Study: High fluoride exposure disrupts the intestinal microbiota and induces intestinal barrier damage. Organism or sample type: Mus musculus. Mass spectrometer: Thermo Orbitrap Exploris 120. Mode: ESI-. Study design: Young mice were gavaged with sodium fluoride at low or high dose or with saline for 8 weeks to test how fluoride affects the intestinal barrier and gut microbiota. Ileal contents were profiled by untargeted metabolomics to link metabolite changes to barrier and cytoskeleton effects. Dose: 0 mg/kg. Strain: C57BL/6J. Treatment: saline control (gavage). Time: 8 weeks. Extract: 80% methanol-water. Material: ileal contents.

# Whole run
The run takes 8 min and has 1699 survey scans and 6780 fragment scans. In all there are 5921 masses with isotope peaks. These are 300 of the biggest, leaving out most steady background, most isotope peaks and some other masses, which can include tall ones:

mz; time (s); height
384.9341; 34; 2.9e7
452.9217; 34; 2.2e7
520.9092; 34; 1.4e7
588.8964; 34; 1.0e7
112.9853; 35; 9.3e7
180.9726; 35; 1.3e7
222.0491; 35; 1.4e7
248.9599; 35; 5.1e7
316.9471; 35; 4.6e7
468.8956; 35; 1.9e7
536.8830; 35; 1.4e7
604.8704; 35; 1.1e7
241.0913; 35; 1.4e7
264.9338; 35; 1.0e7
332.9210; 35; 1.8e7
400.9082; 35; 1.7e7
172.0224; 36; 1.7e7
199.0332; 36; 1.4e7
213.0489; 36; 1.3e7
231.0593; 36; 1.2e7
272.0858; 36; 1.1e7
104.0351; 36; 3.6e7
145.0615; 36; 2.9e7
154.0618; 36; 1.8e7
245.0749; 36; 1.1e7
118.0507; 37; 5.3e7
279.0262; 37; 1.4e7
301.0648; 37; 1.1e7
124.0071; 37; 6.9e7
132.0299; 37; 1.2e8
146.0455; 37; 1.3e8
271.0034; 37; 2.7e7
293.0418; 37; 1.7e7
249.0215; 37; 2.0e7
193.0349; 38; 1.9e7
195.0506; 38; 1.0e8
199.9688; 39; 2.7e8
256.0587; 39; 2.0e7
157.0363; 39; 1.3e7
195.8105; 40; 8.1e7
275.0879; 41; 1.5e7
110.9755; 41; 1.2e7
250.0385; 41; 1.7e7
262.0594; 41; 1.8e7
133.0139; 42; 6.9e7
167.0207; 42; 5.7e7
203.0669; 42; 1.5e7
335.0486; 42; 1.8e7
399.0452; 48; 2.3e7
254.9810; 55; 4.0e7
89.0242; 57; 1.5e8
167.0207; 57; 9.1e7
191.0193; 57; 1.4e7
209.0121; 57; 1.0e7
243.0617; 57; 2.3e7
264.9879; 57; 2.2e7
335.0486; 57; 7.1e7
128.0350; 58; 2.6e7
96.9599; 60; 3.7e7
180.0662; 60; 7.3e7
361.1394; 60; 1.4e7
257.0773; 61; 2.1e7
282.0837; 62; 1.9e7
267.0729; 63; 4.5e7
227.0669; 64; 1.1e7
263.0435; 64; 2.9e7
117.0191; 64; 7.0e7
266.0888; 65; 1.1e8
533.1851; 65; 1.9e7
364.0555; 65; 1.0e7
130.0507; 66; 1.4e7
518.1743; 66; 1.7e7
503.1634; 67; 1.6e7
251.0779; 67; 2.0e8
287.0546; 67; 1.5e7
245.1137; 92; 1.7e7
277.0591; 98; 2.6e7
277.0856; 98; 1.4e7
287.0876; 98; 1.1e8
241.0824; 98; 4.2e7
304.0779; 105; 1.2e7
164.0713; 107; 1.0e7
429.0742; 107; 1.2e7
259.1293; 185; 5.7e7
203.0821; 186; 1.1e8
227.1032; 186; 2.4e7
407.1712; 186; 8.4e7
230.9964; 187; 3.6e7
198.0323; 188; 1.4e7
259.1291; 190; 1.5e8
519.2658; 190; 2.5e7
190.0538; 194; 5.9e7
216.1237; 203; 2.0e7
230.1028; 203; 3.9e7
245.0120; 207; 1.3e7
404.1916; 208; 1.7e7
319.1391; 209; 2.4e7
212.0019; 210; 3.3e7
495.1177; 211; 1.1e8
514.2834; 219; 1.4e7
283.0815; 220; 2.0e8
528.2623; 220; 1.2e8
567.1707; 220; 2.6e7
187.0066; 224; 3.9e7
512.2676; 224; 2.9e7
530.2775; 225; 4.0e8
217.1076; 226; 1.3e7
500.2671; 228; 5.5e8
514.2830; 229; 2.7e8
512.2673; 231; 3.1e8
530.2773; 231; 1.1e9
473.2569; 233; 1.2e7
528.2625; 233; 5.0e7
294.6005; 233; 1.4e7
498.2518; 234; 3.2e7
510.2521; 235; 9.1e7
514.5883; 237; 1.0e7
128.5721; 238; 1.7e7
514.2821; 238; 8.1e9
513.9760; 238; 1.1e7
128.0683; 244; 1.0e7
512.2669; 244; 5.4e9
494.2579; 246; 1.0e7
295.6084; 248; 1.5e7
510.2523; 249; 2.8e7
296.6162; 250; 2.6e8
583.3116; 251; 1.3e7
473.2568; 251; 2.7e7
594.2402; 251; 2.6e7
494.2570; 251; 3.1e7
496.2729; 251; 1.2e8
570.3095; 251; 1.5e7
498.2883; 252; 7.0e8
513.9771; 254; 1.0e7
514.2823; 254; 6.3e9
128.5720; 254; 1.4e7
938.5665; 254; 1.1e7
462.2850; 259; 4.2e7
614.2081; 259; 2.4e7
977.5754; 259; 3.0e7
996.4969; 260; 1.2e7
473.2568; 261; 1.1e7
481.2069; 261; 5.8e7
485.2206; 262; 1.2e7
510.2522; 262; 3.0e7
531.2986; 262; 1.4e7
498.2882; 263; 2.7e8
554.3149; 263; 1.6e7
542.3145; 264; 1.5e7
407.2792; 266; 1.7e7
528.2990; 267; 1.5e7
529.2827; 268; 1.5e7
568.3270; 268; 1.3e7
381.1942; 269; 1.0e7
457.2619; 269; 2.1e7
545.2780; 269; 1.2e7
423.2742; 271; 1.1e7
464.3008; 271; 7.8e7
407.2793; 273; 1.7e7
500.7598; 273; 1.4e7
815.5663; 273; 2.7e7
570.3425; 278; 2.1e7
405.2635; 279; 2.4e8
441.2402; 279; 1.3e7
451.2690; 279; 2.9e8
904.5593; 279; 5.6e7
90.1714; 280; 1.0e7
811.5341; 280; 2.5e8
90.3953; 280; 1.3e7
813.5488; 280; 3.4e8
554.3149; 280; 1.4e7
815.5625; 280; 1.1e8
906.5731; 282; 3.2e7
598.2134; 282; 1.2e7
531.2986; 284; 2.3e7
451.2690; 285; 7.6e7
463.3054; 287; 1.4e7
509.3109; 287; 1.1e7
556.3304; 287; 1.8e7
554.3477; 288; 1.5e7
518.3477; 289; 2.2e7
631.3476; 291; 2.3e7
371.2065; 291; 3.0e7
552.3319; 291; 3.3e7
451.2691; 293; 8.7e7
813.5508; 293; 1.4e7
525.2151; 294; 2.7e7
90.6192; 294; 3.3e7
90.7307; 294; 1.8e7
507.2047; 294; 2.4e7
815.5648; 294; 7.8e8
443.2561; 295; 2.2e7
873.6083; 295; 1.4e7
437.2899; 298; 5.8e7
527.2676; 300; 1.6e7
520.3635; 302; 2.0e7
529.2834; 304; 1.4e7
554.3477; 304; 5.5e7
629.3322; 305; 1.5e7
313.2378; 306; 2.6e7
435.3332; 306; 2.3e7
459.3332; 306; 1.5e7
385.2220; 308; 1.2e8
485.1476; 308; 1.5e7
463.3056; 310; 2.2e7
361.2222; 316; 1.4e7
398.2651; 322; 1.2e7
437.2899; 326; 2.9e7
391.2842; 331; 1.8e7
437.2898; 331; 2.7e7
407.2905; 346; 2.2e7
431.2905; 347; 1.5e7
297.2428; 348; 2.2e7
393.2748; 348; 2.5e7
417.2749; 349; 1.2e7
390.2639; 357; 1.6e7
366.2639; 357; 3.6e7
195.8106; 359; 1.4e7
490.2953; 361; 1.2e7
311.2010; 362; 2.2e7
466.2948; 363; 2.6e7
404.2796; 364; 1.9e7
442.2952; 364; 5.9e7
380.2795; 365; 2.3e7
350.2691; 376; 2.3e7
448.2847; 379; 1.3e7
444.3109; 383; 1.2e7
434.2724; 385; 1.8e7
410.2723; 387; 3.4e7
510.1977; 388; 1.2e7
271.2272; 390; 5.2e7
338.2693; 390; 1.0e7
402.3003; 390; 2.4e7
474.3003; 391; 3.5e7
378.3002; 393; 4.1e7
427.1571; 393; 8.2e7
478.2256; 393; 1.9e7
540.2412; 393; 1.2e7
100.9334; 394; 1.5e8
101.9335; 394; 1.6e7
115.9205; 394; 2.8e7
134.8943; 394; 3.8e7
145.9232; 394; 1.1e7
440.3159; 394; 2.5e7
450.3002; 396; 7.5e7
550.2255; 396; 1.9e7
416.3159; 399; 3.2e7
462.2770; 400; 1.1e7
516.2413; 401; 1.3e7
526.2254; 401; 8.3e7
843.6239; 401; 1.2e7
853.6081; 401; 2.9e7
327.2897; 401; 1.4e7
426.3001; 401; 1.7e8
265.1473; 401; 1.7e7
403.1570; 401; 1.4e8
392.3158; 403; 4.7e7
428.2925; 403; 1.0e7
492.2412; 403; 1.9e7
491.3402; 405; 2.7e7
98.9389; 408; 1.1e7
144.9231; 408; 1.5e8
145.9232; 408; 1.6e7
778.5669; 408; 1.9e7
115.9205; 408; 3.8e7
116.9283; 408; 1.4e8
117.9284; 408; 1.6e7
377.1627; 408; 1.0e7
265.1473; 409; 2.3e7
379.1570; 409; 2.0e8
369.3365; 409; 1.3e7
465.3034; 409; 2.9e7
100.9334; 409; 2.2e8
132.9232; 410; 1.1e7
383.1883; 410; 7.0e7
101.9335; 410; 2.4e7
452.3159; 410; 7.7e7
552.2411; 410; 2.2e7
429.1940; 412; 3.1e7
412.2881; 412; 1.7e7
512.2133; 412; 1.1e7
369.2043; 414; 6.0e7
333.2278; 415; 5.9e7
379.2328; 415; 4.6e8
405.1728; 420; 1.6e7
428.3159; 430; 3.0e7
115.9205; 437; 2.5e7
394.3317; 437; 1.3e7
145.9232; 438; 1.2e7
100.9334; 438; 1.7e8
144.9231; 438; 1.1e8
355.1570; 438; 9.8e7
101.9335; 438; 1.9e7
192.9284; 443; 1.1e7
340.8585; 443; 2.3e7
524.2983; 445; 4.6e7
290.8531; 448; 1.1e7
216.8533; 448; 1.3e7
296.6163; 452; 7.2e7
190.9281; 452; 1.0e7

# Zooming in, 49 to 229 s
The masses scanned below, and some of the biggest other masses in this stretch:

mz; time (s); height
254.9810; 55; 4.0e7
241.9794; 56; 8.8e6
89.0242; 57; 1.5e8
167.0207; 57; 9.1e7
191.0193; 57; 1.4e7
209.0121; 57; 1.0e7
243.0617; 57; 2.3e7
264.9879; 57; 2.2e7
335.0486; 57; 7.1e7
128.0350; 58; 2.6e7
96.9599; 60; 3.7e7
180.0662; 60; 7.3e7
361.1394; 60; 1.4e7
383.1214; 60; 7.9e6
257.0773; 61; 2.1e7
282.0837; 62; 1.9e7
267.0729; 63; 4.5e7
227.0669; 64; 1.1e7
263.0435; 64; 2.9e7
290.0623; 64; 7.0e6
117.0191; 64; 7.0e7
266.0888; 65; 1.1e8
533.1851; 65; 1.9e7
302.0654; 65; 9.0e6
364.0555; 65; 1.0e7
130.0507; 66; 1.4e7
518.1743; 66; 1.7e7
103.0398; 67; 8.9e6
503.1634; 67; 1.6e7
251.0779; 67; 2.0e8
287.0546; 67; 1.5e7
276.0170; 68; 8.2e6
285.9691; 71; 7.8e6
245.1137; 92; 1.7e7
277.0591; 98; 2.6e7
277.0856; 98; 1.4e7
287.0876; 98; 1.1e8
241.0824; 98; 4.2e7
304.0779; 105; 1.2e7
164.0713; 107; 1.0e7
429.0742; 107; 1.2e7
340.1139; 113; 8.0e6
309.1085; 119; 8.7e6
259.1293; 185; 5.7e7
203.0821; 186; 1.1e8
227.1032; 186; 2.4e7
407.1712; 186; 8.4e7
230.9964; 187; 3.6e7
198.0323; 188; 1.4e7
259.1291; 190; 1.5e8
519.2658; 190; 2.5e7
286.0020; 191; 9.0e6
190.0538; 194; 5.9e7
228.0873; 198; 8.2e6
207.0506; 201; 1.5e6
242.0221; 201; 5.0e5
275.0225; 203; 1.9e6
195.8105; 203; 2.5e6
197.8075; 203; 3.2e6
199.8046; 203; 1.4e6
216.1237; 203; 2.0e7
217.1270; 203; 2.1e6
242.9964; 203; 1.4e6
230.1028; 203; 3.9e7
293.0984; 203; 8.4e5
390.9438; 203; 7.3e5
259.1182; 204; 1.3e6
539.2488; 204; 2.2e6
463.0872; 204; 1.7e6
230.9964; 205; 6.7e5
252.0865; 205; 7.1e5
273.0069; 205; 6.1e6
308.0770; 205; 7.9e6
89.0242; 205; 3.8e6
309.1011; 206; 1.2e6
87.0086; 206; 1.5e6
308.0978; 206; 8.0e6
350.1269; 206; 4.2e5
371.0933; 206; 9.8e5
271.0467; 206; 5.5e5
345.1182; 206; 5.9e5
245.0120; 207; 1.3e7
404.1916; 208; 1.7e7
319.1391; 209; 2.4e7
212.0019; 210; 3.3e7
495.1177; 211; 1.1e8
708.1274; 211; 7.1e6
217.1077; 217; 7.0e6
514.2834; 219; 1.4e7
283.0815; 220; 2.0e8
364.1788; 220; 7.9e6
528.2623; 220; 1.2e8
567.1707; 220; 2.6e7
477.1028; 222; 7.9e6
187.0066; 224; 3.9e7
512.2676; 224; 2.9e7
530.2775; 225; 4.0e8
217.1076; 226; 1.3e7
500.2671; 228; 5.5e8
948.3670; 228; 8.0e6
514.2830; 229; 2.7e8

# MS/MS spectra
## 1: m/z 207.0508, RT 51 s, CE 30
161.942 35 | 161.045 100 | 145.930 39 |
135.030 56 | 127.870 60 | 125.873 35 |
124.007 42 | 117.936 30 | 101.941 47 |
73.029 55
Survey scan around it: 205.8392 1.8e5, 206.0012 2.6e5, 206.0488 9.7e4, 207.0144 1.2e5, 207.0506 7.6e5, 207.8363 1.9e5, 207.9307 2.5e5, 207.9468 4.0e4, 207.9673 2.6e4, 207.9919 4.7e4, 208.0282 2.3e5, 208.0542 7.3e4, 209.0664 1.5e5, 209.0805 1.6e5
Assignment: Tentative composition C7H11O7-. Some main peaks are unassigned, so the spectrum may be mixed.

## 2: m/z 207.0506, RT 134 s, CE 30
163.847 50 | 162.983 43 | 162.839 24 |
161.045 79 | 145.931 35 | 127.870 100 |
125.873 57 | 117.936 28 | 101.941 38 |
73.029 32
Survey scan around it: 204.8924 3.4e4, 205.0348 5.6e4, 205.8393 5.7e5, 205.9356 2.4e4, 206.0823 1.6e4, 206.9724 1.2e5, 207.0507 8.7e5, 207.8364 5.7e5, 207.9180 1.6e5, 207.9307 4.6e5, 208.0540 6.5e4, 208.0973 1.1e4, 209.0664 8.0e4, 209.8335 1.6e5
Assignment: The ion is C7H11O7-. Some main peaks are unassigned, so the spectrum may be mixed.

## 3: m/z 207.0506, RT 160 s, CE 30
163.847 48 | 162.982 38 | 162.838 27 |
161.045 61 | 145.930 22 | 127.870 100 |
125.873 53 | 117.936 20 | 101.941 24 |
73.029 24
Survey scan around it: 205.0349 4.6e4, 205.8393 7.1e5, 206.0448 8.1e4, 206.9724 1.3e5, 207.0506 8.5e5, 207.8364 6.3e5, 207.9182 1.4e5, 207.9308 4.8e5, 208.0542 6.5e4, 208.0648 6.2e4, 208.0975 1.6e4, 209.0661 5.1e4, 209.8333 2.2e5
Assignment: The ion is C7H11O7-. Some main peaks are unassigned, so the spectrum may be mixed.

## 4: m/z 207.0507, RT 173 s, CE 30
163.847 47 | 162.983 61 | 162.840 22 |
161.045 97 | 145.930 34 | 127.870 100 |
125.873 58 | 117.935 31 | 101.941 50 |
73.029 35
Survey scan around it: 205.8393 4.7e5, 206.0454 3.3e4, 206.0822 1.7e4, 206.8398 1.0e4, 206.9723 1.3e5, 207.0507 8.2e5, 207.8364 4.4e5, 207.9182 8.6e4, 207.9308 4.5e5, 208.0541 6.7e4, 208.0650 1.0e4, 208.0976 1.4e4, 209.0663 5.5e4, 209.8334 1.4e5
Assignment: The ion is C7H11O7-. Some main peaks are unassigned, so the spectrum may be mixed.

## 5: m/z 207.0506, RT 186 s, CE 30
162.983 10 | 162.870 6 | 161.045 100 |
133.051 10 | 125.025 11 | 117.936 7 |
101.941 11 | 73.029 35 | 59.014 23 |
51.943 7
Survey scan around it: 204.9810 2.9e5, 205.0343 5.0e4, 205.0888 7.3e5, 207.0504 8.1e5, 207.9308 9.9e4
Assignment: The ion is C7H11O7-. Estimated probability 1.00.
Peak assignments:
  59.014 C2H3O2- loss of C5H8O5
  73.029 C3H5O2- loss of C4H6O5
  125.025 C6H5O3-
  133.051 C5H9O4- loss of C2H2O3
  161.045 C6H9O5- loss of CH2O2

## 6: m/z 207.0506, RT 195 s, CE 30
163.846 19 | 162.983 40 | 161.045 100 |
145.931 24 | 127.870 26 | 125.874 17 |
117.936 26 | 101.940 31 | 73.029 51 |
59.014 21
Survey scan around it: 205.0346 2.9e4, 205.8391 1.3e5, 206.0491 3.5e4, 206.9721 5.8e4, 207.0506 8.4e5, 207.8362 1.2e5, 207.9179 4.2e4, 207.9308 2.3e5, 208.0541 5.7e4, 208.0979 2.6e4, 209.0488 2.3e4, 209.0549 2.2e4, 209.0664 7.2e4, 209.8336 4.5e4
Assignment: The ion is C7H11O7-. A better scan would help confirm this. Estimated probability 0.98.
Peak assignments:
  59.014 C2H3O2- loss of C5H8O5
  73.029 C3H5O2- loss of C4H6O5
  161.045 C6H9O5- loss of CH2O2

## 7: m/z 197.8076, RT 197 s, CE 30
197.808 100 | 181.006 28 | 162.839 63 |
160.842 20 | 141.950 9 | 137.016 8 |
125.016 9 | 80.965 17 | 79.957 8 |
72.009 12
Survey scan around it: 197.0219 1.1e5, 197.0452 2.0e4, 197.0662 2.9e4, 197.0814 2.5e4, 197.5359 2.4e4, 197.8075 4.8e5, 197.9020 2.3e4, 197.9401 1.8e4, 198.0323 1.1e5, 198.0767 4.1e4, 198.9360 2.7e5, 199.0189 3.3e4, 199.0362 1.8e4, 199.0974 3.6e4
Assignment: Likely inorganic or metal-containing ion. A better scan would help confirm this. Estimated probability 0.78.

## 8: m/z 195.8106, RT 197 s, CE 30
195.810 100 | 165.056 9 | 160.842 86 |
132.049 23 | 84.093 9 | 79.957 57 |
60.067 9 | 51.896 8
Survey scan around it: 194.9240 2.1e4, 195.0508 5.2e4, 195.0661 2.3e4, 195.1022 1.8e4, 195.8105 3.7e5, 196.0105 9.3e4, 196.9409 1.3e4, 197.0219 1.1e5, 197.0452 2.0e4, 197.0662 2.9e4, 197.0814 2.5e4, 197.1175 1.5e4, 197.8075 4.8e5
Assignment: Likely inorganic or metal-containing ion. A better scan would help confirm this. Estimated probability 0.78.

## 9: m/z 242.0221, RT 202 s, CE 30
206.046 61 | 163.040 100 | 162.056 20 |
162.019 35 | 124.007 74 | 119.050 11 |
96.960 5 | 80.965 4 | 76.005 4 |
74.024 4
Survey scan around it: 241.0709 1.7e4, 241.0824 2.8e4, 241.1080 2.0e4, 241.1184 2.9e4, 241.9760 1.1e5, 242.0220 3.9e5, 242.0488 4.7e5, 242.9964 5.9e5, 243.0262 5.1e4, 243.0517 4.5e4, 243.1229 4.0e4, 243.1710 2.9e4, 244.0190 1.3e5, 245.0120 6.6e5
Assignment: Tentative composition C10H9ClNO4-. Estimated probability 0.52. The spectrum may be mixed.
Peak assignments:
  74.024 C2H4NO2- loss of C8H5ClO2
  119.050 C8H7O- loss of C2H2ClNO3
  162.056 C9H8NO2- loss of CHClO2
  163.040 C9H7O3- loss of CH2ClNO
  206.046 C10H8NO4- loss of HCl
Structure candidates for C10H10ClNO4 [M-H]-, most likely first:
  O=C(Cl)NC(Cc1ccc(O)cc1)C(=O)O (in silico) 12%
  other 88%

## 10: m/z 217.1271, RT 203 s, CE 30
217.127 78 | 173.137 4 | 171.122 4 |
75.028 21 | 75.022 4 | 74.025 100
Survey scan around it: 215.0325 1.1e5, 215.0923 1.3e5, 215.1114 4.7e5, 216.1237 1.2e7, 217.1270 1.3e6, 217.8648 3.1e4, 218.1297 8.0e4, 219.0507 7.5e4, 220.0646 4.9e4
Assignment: Ion C10H18NO4-, likely [M-H]- of C10H19NO4; structure open. The selected precursor is its M+1 isotope peak. Estimated probability 0.93.

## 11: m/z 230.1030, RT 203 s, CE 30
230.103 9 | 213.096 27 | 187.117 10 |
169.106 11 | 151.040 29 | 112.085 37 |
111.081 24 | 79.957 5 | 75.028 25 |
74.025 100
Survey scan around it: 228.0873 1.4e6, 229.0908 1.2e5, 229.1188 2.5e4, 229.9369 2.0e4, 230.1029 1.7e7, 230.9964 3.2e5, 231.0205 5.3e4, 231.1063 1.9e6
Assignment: Tentatively Suberyl glycine, O=C(O)CCCCCCC(=O)NCC(=O)O or a related isomer (C10H17NO5, [M-H]-). Estimated probability 0.59.
Peak assignments:
  74.025 C2H4NO2- loss of C8H12O3
  111.081 C7H11O- loss of C3H5NO4
  151.040 C8H7O3-
  230.103 C10H16NO5- (precursor)
Structure candidates for C10H17NO5 [M-H]-, most likely first:
  Suberyl glycine, O=C(O)CCCCCCC(=O)NCC(=O)O 44%
  other 56%

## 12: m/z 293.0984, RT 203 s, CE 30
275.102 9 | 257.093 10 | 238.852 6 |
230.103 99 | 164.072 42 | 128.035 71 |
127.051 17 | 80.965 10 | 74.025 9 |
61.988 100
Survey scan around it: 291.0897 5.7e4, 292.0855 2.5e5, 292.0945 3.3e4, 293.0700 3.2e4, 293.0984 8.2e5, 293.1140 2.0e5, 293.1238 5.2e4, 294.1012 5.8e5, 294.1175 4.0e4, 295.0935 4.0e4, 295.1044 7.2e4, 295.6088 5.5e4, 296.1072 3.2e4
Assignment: Elutes with scan 11, and together they fit one molecule, C10H17NO5, as [M-H]- there and [M+NO3]- here. Going by this scan only: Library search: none. No formula scored well.

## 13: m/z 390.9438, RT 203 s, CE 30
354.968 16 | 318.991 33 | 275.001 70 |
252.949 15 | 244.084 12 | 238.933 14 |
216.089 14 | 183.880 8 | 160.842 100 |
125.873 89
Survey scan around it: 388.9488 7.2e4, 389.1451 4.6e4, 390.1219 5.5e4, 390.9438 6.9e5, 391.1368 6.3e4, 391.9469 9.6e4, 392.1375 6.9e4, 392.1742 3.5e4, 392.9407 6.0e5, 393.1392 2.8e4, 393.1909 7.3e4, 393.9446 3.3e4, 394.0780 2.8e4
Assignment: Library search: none. No formula scored well. Precursor loses HCl to 354.968.

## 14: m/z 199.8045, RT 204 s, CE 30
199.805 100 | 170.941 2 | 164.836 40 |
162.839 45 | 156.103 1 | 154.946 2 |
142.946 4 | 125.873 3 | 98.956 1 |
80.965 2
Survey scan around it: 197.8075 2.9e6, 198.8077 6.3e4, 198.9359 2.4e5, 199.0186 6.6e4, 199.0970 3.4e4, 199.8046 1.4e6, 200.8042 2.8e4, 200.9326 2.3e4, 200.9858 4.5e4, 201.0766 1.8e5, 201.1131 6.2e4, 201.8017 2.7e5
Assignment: Likely inorganic or metal-containing ion. Estimated probability 0.80.

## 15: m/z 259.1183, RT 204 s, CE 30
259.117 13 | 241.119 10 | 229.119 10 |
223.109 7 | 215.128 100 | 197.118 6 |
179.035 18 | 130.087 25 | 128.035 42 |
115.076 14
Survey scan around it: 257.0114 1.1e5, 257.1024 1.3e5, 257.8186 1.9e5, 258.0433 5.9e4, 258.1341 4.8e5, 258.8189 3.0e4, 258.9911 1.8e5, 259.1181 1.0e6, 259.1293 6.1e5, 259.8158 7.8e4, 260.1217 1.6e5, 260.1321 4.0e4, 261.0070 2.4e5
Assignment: Tentative composition C12H19O6-. Estimated probability 0.51.
Peak assignments:
  115.076 C6H11O2- loss of C6H8O4
  179.035 C9H7O4-
  197.118 C11H17O3- loss of CH2O3
  215.128 C11H19O4- loss of CO2
  259.117 C12H19O6- (precursor)

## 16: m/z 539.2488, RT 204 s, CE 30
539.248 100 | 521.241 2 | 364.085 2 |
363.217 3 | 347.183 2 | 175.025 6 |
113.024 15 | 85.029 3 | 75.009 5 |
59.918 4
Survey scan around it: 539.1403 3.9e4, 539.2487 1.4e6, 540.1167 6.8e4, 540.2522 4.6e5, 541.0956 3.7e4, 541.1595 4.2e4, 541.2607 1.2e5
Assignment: Tentative composition C27H39O11-. Estimated probability 0.81.
Peak assignments:
  75.009 C2H3O3-
  85.029 C4H5O2-
  113.024 C5H5O3-
  175.025 C6H7O6-
  363.217 C21H31O5- loss of C6H8O6
  539.248 C27H39O11- (precursor)

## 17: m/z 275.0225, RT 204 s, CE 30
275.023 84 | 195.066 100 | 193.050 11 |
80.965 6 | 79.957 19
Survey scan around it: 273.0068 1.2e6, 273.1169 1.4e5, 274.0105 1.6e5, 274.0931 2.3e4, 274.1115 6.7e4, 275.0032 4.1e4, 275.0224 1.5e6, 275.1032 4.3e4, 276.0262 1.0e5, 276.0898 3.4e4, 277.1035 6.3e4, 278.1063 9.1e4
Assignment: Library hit: Dihydro-ferulic acid sulfate; C10H12O7S; [M-H]-; COc1cc(CCC(=O)O)ccc1OS(=O)(=O)O.
Peak assignments:
  80.965 HO3S- loss of C10H10O4
  195.066 C10H11O4- from *Oc1ccc(CCC(=O)O)cc1OC
  275.023 C10H11O7S- (precursor)

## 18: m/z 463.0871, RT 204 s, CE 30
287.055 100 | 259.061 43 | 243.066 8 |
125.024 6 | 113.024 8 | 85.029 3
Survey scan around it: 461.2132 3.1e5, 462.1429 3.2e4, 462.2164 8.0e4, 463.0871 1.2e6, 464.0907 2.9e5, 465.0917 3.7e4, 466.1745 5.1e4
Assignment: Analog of Chrysophanol glucuronide (Cc1cc(O)c2c(c1)C(=O)c1cccc(OC3OC(C(=O)O)C(O)C(O)C3O)c1C2=O); mass difference +34.0055, +H2O2. 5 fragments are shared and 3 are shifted. Ion C21H19O12-, neutral C21H20O12. Probably two hydroxyls across a double bond; the site is not known. The scaffold is a hypothesis.
Peak assignments:
  85.029 C4H5O2-
  113.024 C5H5O3-
  259.061 C14H11O5-
  287.055 C15H11O6- loss of C6H8O6

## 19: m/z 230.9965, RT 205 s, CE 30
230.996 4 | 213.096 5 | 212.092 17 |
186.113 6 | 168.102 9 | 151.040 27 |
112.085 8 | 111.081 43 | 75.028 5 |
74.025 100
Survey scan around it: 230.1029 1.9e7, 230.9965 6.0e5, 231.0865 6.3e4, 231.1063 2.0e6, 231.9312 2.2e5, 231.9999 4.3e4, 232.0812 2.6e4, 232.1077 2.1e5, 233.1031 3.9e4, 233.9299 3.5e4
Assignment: The ion is C8H7O6S-. A better scan would help confirm this. Some main peaks are unassigned, so the spectrum may be mixed. The spectrum may be mixed.

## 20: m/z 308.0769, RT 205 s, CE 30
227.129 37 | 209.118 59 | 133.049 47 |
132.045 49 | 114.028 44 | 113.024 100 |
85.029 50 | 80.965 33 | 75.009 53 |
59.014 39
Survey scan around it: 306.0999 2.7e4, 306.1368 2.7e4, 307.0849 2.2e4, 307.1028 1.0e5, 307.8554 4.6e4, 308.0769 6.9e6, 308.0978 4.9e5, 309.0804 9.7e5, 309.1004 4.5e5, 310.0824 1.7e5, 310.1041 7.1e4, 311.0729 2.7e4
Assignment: Ion C14H14NO7-, likely [M-H]- of C14H15NO7; structure open. Estimated probability 0.94.
Peak assignments:
  59.014 C2H3O2-
  75.009 C2H3O3-
  85.029 C4H5O2-
  113.024 C5H5O3- loss of C9H9NO4
  132.045 C8H6NO- loss of C6H8O6
Structure candidates for C14H15NO7 [M-H]-, most likely first:
  Indoxyl-beta-glucuronide, O=C(O)C1OC(Oc2c[nH]c3ccccc23)C(O)C(O)C1O 14%
  other 86%

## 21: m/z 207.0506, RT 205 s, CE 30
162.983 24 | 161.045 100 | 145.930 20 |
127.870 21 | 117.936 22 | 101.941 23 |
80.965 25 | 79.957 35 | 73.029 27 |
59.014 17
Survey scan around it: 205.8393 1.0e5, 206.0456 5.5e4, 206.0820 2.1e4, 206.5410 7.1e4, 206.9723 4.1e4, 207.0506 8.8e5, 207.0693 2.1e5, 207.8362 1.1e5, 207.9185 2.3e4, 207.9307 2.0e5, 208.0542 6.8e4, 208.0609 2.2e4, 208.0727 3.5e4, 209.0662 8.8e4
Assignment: The ion is C7H11O7-. A better scan would help confirm this.

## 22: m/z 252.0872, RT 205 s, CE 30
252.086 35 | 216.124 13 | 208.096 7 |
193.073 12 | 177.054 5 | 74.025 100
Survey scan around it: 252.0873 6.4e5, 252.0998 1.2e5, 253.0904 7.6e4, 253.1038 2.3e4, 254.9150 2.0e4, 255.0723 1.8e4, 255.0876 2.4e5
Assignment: Ion C12H14NO5-, likely [M-H]- of C12H15NO5; structure open. Estimated probability 0.99.
Peak assignments:
  74.025 C2H4NO2- loss of C10H10O3
  177.054 C10H9O3- loss of C2H5NO2
  193.073 C10H11NO3-•
  252.086 C12H14NO5- (precursor)
Structure candidates for C12H15NO5 [M-H]-, most likely first:
  2-[3-(3-hydroxy-4-methoxyphenyl)propanoylamino]acetic acid, COc1ccc(CCC(=O)NCC(=O)O)cc1O (in silico) 7%
  2-[3-(4-hydroxy-3-methoxyphenyl)propanoylamino]acetic acid, COc1cc(CCC(=O)NCC(=O)O)ccc1O (in silico) 4%
  other 89%

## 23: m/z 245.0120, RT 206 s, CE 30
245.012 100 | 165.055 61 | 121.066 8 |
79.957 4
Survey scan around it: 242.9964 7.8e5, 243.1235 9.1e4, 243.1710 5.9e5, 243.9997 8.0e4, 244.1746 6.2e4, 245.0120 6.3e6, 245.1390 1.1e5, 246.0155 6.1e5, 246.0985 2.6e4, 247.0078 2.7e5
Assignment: Ion C9H9O6S-, likely [M-H]- of C9H10O6S; structure open. Estimated probability 0.99.
Peak assignments:
  121.066 C8H9O- loss of CO5S
  165.055 C9H9O3- loss of SO3
  245.012 C9H9O6S- (precursor)
Structure candidates for C9H10O6S [M-H]-, most likely first:
  2-[4-(sulfooxy)phenyl]propanoic acid, CC(C(=O)O)c1ccc(OS(=O)(=O)O)cc1 13%
  3-[4-(sulfooxy)phenyl]propanoic acid, O=C(O)CCc1ccc(OS(=O)(=O)O)cc1 12%
  3-(3-Hydroxyphenyl)propionic acid sulfate, O=C(O)CCc1cccc(OS(=O)(=O)O)c1 11%
  other 64%

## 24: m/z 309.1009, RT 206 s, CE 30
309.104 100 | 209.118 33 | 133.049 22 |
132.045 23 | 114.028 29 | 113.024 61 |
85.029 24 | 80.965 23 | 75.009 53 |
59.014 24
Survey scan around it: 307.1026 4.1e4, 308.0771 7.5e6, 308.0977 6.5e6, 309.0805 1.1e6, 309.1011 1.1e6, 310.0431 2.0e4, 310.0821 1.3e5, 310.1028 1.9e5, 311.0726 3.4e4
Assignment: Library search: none. Formula candidates: C12H21O7S-, score 0.15. The spectrum may be mixed.

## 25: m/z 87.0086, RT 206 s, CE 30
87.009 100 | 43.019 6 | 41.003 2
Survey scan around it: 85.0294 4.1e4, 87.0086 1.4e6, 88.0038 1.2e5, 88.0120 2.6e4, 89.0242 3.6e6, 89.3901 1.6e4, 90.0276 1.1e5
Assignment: The ion is C3H3O3-. Possibly formed in the source. Estimated probability 1.00.
Peak assignments:
  41.003 C2HO- loss of CH2O2
  43.019 C2H3O- loss of CO2
  87.009 C3H3O3- (precursor)

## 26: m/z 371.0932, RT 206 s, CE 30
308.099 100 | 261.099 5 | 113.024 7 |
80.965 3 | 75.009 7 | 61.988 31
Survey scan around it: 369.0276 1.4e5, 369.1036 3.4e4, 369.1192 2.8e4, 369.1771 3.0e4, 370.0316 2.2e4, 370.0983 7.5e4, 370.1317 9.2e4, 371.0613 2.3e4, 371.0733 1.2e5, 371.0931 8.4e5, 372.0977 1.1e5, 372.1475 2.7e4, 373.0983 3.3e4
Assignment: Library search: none. No formula scored well.

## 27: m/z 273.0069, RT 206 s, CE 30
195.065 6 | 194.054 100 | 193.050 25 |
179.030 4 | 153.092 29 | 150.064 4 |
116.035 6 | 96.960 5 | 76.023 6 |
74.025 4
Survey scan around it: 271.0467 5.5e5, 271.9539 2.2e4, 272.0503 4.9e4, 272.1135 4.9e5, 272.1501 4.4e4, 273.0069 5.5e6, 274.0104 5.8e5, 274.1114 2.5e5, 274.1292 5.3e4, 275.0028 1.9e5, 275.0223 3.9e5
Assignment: Ion C10H9O7S-, likely [M-H]- of C10H10O7S; structure open. Some main peaks are unassigned, so the spectrum may be mixed.

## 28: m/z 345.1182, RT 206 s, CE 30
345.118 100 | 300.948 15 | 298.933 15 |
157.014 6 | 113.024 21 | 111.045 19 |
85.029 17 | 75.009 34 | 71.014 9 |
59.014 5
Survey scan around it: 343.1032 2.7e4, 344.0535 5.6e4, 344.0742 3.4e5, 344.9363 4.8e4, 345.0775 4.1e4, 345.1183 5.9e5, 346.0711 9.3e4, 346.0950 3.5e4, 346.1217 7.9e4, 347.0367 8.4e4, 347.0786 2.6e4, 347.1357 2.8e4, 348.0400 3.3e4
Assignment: Ion C15H21O9-, likely [M-H]- of C15H22O9; structure open. Estimated probability 0.87.
Peak assignments:
  59.014 C2H3O2-
  71.014 C3H3O2-
  75.009 C2H3O3-
  85.029 C4H5O2-
  111.045 C6H7O2-
  113.024 C5H5O3-
  157.014 C6H5O5- loss of C9H16O4
  345.118 C15H21O9- (precursor)

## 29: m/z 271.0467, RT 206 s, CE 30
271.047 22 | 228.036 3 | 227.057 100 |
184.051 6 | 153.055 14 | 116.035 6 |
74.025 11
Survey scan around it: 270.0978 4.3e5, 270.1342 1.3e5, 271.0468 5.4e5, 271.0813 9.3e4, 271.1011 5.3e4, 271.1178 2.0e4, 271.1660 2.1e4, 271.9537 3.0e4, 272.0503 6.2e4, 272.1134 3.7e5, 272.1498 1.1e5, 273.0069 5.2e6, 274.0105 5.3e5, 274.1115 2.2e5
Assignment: Ion C12H7N4O4-, likely [M-H]- of C12H8N4O4; structure open. Estimated probability 0.97.
Peak assignments:
  184.051 C10H6N3O- loss of C2HNO3
  227.057 C11H7N4O2- loss of CO2
  271.047 C12H7N4O4- (precursor)

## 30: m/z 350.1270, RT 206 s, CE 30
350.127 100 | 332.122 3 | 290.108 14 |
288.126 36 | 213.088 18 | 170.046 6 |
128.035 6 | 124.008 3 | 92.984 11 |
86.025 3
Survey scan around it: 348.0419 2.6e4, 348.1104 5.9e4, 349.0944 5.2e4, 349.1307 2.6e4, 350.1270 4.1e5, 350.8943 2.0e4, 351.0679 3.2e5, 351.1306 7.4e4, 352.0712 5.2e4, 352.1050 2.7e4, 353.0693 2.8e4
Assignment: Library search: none. No formula scored well.

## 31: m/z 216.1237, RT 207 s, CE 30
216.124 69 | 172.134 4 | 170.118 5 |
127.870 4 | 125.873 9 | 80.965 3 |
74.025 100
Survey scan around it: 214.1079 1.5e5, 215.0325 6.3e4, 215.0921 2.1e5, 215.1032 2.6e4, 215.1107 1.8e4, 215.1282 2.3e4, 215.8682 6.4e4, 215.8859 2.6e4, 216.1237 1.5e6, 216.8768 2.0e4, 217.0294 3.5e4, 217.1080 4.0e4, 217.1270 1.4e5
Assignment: The ion is C10H18NO4-. Estimated probability 1.00.
Peak assignments:
  74.025 C2H4NO2- loss of C8H14O2
  170.118 C9H16NO2- loss of CH2O2
  172.134 C9H18NO2- loss of CO2
  216.124 C10H18NO4- (precursor)

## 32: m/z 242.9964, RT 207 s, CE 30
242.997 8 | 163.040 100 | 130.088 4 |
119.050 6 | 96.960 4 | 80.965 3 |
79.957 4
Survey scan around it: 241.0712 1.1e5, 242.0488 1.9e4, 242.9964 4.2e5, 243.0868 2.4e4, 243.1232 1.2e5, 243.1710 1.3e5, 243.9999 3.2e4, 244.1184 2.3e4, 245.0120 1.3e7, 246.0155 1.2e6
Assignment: Ion C9H7O6S-, likely [M-H]- of C9H8O6S; structure open. Estimated probability 0.98.
Peak assignments:
  96.960 HO4S- loss of C9H6O2
  119.050 C8H7O- loss of CO5S
  163.040 C9H7O3- loss of SO3
  242.997 C9H7O6S- (precursor)

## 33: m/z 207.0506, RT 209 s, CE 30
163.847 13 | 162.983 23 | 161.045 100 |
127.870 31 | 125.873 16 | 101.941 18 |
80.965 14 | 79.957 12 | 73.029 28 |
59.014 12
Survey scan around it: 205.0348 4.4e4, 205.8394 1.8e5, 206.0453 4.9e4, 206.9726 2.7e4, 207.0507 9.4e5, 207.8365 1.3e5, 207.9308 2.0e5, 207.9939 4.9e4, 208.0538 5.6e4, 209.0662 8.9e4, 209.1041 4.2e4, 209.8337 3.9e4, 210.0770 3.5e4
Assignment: The ion is C7H11O7-. Estimated probability 0.98.
Peak assignments:
  59.014 C2H3O2- loss of C5H8O5
  73.029 C3H5O2- loss of C4H6O5
  161.045 C6H9O5- loss of CH2O2

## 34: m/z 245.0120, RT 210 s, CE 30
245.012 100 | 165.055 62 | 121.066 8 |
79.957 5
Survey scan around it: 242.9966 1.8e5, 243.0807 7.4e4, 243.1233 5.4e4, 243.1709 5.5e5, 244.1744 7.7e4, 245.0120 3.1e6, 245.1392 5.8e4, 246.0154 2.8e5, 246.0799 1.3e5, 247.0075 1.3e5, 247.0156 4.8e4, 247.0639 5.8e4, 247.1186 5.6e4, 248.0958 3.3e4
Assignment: Ion C9H9O6S-, likely [M-H]- of C9H10O6S; structure open. Estimated probability 0.99.
Peak assignments:
  121.066 C8H9O- loss of CO5S
  165.055 C9H9O3- loss of SO3
  245.012 C9H9O6S- (precursor)
Structure candidates for C9H10O6S [M-H]-, most likely first:
  2-[4-(sulfooxy)phenyl]propanoic acid, CC(C(=O)O)c1ccc(OS(=O)(=O)O)cc1 13%
  3-[4-(sulfooxy)phenyl]propanoic acid, O=C(O)CCc1ccc(OS(=O)(=O)O)cc1 12%
  3-(3-Hydroxyphenyl)propionic acid sulfate, O=C(O)CCc1cccc(OS(=O)(=O)O)c1 11%
  other 64%

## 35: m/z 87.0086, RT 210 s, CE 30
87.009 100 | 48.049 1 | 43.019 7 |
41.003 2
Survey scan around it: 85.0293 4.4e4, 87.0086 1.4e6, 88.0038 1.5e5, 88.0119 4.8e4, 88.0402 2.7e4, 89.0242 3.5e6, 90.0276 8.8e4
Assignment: The ion is C3H3O3-. Possibly formed in the source. Estimated probability 1.00.
Peak assignments:
  41.003 C2HO- loss of CH2O2
  43.019 C2H3O- loss of CO2
  87.009 C3H3O3- (precursor)

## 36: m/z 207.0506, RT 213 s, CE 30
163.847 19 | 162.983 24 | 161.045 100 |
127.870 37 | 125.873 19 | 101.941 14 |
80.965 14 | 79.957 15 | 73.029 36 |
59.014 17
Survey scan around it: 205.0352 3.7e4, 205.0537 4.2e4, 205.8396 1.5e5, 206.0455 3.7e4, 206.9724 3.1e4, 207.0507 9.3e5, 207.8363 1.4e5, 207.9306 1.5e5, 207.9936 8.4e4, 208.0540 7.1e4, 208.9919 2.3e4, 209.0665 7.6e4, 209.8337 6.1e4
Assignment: The ion is C7H11O7-. Estimated probability 0.98.
Peak assignments:
  59.014 C2H3O2- loss of C5H8O5
  73.029 C3H5O2- loss of C4H6O5
  161.045 C6H9O5- loss of CH2O2

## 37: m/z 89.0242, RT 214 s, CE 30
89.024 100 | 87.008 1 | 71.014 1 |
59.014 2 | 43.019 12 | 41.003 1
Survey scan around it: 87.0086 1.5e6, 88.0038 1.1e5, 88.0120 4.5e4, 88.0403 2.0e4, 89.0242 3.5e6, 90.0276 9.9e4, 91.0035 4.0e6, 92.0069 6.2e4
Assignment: The ion is C3H5O3-. Estimated probability 1.00.
Peak assignments:
  41.003 C2HO- loss of CH4O2
  43.019 C2H3O- loss of CH2O2
  59.014 C2H3O2- loss of CH2O
  71.014 C3H3O2- loss of H2O
  89.024 C3H5O3- (precursor)

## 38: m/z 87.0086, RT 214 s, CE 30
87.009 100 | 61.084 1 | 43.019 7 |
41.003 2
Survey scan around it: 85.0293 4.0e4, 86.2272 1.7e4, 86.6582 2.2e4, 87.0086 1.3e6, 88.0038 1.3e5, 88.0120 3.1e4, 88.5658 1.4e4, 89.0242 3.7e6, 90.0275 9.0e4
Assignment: The ion is C3H3O3-. Possibly formed in the source. Estimated probability 1.00.
Peak assignments:
  41.003 C2HO- loss of CH2O2
  43.019 C2H3O- loss of CO2
  87.009 C3H3O3- (precursor)

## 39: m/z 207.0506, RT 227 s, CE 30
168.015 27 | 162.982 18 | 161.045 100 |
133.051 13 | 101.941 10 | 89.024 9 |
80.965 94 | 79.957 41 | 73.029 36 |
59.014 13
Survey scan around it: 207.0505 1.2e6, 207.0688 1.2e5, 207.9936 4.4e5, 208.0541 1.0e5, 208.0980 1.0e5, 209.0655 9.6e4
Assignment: The ion is C7H11O7-.

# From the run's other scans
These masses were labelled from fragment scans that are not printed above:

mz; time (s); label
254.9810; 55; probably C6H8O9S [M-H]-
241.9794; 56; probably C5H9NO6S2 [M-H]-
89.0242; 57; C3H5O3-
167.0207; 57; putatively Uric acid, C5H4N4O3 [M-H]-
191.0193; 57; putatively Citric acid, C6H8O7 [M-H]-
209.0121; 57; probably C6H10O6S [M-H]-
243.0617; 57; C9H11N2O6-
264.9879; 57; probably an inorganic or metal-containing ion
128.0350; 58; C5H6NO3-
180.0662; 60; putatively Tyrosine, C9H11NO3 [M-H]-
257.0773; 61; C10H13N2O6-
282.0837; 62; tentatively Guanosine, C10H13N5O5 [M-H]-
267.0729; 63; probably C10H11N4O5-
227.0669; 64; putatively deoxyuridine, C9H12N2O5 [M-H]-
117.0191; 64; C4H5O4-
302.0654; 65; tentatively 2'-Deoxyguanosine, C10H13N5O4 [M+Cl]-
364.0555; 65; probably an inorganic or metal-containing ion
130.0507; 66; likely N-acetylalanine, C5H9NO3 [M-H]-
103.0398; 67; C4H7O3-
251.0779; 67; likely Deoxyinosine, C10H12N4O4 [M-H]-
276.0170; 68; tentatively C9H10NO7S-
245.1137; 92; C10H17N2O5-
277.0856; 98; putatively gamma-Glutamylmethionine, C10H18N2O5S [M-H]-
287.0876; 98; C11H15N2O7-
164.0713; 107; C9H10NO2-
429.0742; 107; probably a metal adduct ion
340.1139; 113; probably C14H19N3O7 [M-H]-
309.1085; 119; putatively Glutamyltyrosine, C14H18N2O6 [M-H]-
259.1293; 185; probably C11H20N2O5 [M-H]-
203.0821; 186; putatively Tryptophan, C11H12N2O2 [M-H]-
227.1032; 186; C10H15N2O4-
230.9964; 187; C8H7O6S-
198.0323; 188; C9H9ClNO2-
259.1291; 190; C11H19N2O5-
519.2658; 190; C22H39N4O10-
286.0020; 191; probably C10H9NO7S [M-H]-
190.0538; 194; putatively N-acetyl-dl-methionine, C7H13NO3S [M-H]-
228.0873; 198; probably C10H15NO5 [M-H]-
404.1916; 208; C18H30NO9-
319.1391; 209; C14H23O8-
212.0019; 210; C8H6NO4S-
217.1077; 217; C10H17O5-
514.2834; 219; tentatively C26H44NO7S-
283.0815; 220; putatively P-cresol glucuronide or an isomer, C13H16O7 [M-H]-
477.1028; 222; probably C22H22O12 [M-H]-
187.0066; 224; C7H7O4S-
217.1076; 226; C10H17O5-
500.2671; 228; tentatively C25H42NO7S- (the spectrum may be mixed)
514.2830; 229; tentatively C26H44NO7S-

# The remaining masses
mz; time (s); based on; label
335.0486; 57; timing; probably [2M-H]- of the molecule that gives 167.0207 (putatively Uric acid)
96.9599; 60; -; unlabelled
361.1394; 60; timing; probably [2M-H]- of the molecule that gives 180.0662 (putatively Tyrosine)
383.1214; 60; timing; probably [2M+Na-2H]- of the molecule that gives 180.0662 (putatively Tyrosine)
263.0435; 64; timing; probably [M+Cl]- of the molecule that gives 227.0669 (putatively deoxyuridine)
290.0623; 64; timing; probably [M+NO3]- of the molecule that gives 227.0669 (putatively deoxyuridine)
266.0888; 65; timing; probably [M-H]- of the molecule that gives 302.0654 (tentatively 2'-Deoxyguanosine)
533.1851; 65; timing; probably [2M-H]- of the molecule that gives 302.0654 (tentatively 2'-Deoxyguanosine)
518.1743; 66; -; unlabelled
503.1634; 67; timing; probably [2M-H]- of the molecule that gives 251.0779 (likely Deoxyinosine)
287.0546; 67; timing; probably [M+Cl]- of the molecule that gives 251.0779 (likely Deoxyinosine)
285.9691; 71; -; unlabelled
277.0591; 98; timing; probably [M+Cl]- of the molecule that gives 287.0876 (C10H14N2O5)
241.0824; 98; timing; probably [M-H]- of the molecule that gives 287.0876 (C10H14N2O5)
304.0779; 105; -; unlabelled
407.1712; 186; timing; probably [2M-H]- of the molecule that gives 203.0821 (putatively Tryptophan)
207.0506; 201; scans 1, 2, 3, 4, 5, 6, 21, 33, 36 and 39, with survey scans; probably an isotope peak of 206.0455, and not the ion that its scan alone suggests
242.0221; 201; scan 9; tentatively C10H9ClNO4- (the spectrum may be mixed)
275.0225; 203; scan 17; putatively Dihydro-ferulic acid sulfate, C10H12O7S [M-H]-
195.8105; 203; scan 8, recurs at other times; probably an inorganic or metal-containing ion (perhaps background, or a peak's tail)
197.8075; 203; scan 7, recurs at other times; probably an inorganic or metal-containing ion (perhaps background, or a peak's tail)
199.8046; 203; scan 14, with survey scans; probably an isotope peak of 197.8075
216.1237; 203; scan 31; C10H18NO4-
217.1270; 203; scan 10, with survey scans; probably an isotope peak of 216.1237
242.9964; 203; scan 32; probably C9H8O6S [M-H]-
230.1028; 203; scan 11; tentatively Suberyl glycine or an isomer, C10H17NO5 [M-H]-
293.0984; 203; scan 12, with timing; probably [M+NO3]- of the molecule that gives 230.1028 (tentatively Suberyl glycine or an isomer)
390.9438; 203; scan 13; unlabelled
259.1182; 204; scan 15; tentatively C12H19O6-
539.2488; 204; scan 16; tentatively C27H39O11-
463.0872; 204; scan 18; C21H19O12-
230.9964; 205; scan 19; probably C8H7O6S- (the spectrum may be mixed)
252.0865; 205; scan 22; probably C12H15NO5 [M-H]-
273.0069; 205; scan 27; probably C10H10O7S [M-H]- (the spectrum may be mixed)
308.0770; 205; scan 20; probably C14H15NO7 [M-H]-
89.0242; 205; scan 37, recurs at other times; C3H5O3- (perhaps background, or a peak's tail)
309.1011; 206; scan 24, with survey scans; probably an isotope peak of 308.0978
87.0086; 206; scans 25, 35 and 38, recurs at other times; C3H3O3- (perhaps background, or a peak's tail)
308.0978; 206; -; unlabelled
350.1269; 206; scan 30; unlabelled
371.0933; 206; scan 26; unlabelled
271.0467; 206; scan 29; probably C12H8N4O4 [M-H]-
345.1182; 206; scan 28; probably C15H22O9 [M-H]-
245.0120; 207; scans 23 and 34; probably C9H10O6S [M-H]-
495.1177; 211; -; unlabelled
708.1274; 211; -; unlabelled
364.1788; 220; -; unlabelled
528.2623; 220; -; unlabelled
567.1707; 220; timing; probably [2M-H]- of the molecule that gives 283.0815 (putatively P-cresol glucuronide or an isomer)
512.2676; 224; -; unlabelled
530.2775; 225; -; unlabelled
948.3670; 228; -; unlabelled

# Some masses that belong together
- At 57 s, 2 masses probably come from one molecule, putatively Uric acid (C5H4N4O3): 167.0207 [M-H]- and 335.0486 [2M-H]-.
- At 60 s, 3 masses probably come from one molecule, putatively Tyrosine (C9H11NO3): 180.0662 [M-H]-, 361.1394 [2M-H]- and 383.1214 [2M+Na-2H]-.
- At 64 s, 3 masses probably come from one molecule, putatively deoxyuridine (C9H12N2O5): 227.0669 [M-H]-, 263.0435 [M+Cl]- and 290.0623 [M+NO3]-.
- At 65 s, 3 masses probably come from one molecule, tentatively 2'-Deoxyguanosine (C10H13N5O4): 302.0654 [M+Cl]-, 266.0888 [M-H]- and 533.1851 [2M-H]-.
- At 67 s, 3 masses probably come from one molecule, likely Deoxyinosine (C10H12N4O4): 251.0779 [M-H]-, 287.0546 [M+Cl]- and 503.1634 [2M-H]-.
- At 98 s, 3 masses probably come from one molecule, C10H14N2O5: 287.0876 [M+HCOO]-, 241.0824 [M-H]- and 277.0591 [M+Cl]-.
- At 186 s, 2 masses probably come from one molecule, putatively Tryptophan (C11H12N2O2): 203.0821 [M-H]- and 407.1712 [2M-H]-.
- At 203 s, 2 masses probably come from one molecule, tentatively Suberyl glycine or an isomer (C10H17NO5): 230.1028 [M-H]- and 293.0984 [M+NO3]-.
- At 220 s, 2 masses probably come from one molecule, putatively P-cresol glucuronide or an isomer (C13H16O7): 283.0815 [M-H]- and 567.1707 [2M-H]-.